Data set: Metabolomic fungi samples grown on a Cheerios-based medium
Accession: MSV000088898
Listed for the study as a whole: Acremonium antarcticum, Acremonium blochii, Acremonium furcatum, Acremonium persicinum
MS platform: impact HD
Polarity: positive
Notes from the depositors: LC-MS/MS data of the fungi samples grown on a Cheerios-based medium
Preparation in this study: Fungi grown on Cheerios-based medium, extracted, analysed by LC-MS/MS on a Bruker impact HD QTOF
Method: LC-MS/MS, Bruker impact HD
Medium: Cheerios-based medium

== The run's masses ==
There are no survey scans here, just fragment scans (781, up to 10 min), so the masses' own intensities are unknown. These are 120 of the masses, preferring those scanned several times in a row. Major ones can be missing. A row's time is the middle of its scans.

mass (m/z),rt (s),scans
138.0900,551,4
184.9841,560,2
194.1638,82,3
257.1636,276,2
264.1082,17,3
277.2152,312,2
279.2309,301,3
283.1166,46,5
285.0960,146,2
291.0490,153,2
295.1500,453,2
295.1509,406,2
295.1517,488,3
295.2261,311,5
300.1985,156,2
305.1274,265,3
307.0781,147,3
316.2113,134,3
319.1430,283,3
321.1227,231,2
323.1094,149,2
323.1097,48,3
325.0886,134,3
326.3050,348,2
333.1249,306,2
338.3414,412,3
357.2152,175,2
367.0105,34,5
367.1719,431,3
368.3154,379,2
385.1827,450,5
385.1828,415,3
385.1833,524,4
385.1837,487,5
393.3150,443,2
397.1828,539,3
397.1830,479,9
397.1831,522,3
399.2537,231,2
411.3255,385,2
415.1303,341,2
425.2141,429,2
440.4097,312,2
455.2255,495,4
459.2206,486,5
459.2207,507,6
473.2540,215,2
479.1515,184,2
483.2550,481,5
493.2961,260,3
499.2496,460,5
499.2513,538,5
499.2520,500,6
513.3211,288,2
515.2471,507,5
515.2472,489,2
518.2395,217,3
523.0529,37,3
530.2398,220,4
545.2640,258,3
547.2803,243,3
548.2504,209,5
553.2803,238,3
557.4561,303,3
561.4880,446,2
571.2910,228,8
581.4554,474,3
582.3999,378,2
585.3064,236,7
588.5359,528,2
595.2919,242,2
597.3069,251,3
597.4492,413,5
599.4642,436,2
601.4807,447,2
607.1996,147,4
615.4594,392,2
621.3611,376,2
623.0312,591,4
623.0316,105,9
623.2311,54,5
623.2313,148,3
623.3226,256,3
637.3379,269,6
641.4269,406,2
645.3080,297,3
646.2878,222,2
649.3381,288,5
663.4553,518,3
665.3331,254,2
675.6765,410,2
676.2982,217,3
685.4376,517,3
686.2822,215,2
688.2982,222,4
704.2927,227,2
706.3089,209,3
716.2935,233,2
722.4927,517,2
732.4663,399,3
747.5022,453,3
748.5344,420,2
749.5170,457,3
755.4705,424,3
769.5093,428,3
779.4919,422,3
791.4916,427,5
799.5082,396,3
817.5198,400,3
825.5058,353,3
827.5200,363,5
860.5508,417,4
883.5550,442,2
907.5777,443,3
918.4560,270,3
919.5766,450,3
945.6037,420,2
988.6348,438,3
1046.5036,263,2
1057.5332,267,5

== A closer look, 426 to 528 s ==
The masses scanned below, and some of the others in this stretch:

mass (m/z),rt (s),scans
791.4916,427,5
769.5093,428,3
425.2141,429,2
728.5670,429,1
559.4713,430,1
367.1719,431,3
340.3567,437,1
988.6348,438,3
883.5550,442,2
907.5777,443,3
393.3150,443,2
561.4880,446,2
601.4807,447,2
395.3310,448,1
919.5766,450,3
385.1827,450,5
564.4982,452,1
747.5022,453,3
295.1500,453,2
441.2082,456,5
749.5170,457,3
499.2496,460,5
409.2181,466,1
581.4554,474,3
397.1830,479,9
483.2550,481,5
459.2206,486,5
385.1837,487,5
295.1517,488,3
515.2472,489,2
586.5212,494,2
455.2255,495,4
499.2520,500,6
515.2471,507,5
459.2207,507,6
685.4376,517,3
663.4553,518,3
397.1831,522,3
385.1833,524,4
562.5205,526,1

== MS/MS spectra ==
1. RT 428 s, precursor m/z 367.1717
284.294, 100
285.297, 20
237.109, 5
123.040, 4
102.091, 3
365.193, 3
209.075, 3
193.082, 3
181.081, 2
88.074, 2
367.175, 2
Tentative composition C17H28NaO7+. The call may need more than this one scan. Some main peaks are unassigned, so the spectrum may be mixed.

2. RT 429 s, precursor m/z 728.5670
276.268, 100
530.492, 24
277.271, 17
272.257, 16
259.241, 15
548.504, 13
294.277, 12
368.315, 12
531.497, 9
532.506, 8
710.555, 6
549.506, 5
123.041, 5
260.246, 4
Tentative composition C41H78NO9+. This scan alone may not settle the call.

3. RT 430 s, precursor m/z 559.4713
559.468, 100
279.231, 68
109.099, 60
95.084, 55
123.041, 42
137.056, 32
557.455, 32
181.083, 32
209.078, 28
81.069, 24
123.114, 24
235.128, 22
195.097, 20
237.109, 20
Tentative composition C36H63O4+.

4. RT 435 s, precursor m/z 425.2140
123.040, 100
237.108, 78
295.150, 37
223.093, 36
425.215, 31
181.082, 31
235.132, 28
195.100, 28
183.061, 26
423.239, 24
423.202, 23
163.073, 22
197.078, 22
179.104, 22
Likely formula C20H34O8 ([M+Na]+, ion C20H34NaO8+).
Assigned peaks:
425.215 C20H34NaO8+ precursor
237.108 C11H18NaO4+
235.132 C14H19O3+
223.093 C10H16NaO4+
195.100 C11H15O3+
183.061 C7H12NaO4+
181.082 C8H14NaO3+
179.104 C11H15O2+

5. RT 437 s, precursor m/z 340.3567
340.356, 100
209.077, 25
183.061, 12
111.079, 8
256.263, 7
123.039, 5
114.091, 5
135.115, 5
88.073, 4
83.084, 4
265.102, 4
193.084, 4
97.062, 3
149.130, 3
Tentative composition C22H46NO+. This scan alone may not settle the call.

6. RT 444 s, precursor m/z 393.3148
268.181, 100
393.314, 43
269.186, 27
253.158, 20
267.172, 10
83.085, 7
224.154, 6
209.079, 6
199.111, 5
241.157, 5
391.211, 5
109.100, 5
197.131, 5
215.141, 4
Tentative composition C28H41O+. This scan alone may not settle the call.
Assigned peaks:
393.314 C28H41O+ precursor
268.181 C19H24O+•
267.172 C19H23O+
253.158 C18H21O+
241.157 C17H21O+
215.141 C15H19O+
197.131 C15H17+
109.100 C8H13+
83.085 C6H11+

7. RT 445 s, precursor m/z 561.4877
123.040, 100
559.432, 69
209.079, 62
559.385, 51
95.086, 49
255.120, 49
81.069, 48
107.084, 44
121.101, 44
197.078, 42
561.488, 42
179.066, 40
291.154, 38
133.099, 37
Tentative composition C36H65O4+.

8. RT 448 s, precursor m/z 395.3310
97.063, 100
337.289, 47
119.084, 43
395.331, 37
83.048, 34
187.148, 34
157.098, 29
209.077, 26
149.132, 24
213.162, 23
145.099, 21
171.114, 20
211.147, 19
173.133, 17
Fragments with one fitting formula: 119.084 C9H11+. No formula scored well. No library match.

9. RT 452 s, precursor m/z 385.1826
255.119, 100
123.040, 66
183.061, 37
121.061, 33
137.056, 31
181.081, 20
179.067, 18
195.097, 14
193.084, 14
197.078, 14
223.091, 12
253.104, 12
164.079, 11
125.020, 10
Tentative composition C17H30NaO8+.
Assigned peaks:
255.119 C11H20NaO5+
253.104 C11H18NaO5+
195.097 C9H16NaO3+
193.084 C11H13O3+
183.061 C7H12NaO4+
137.056 C6H10NaO2+
125.020 C4H6NaO3+
121.061 C6H10NaO+

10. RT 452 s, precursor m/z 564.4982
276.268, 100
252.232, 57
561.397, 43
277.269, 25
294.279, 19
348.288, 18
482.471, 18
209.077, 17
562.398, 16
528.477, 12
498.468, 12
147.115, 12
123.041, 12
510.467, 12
Ion formula C35H66NO4+; adduct and structure open.

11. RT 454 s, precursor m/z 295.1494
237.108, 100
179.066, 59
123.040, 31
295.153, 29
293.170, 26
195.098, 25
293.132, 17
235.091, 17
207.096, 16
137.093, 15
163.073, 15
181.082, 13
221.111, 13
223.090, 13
Tentative composition C14H24NaO5+.
Ranked candidates for C14H24O5 [M+Na]+:
1,2-bis[(4S)-2,2-dimethyl-1,3-dioxolan-4-yl]but-3-en-2-ol, C=CC(O)(CC1COC(C)(C)O1)C1COC(C)(C)O1 16%
other 84%
Assigned peaks:
237.108 C11H18NaO4+ loss of C3H6O
235.091 C11H16NaO4+ loss of C3H8O
207.096 C10H16NaO3+ loss of C4H8O2
195.098 C9H16NaO3+
181.082 C8H14NaO3+
179.066 C8H12NaO3+
137.093 C7H14NaO+

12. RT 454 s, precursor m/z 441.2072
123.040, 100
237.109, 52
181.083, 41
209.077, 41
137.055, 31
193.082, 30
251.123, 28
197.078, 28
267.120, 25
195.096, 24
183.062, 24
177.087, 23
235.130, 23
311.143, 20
Likely formula C20H34O9 ([M+Na]+, ion C20H34NaO9+). This scan alone may not settle the call.
Assigned peaks:
311.143 C14H24NaO6+
267.120 C14H19O5+
251.123 C12H20NaO4+
237.109 C13H17O4+
235.130 C14H19O3+
209.077 C9H14NaO4+
197.078 C10H13O4+
193.082 C9H14NaO3+
183.062 C7H12NaO4+
181.083 C8H14NaO3+
177.087 C9H14NaO2+

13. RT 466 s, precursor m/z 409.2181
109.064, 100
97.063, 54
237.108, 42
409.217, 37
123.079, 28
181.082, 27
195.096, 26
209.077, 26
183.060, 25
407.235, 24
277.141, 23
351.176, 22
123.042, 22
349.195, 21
Tentative composition C20H34NaO7+. The call may need more than this one scan.
Assigned peaks:
409.217 C20H34NaO7+ precursor
349.195 C18H30NaO5+ loss of C2H4O2
237.108 C11H18NaO4+
209.077 C9H14NaO4+
181.082 C8H14NaO3+
123.079 C8H11O+
109.064 C7H9O+
97.063 C6H9O+

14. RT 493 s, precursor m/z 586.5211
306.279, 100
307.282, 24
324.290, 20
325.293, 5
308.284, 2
Tentative composition C38H68NO3+. This scan alone may not settle the call.

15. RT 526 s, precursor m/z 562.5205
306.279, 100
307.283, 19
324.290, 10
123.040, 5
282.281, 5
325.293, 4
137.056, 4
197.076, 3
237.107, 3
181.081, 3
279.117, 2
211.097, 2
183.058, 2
Tentative composition C36H68NO3+. This scan alone may not settle the call.

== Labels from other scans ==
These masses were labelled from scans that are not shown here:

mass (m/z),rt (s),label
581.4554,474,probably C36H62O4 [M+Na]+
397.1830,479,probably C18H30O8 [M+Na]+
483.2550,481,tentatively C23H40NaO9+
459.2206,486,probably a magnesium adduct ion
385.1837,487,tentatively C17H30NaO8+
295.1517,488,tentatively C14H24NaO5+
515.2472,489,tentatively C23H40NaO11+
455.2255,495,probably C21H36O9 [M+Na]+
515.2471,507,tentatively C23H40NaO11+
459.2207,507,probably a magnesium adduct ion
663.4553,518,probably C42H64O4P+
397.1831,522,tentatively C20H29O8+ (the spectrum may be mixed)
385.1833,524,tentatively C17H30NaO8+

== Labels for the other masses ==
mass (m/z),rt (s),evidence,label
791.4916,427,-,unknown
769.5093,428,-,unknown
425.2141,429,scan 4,probably C20H34O8 [M+Na]+
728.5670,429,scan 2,tentatively C41H78NO9+
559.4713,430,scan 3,tentatively C36H63O4+
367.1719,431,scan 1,tentatively C17H28NaO7+ (the spectrum may be mixed)
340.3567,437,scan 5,tentatively C22H46NO+
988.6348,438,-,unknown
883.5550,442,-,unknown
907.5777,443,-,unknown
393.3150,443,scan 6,tentatively C28H41O+
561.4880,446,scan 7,tentatively C36H65O4+
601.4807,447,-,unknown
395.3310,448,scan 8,unknown
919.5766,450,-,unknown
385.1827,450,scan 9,tentatively C17H30NaO8+
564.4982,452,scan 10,probably C35H66NO4+
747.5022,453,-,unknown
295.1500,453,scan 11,tentatively C14H24NaO5+
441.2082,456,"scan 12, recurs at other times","probably C20H34O9 [M+Na]+ (perhaps background, or a peak's tail)"
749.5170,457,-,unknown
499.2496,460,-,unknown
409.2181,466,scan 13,tentatively C20H34NaO7+
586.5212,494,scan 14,tentatively C38H68NO3+
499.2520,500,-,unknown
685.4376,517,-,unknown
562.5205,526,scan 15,tentatively C36H68NO3+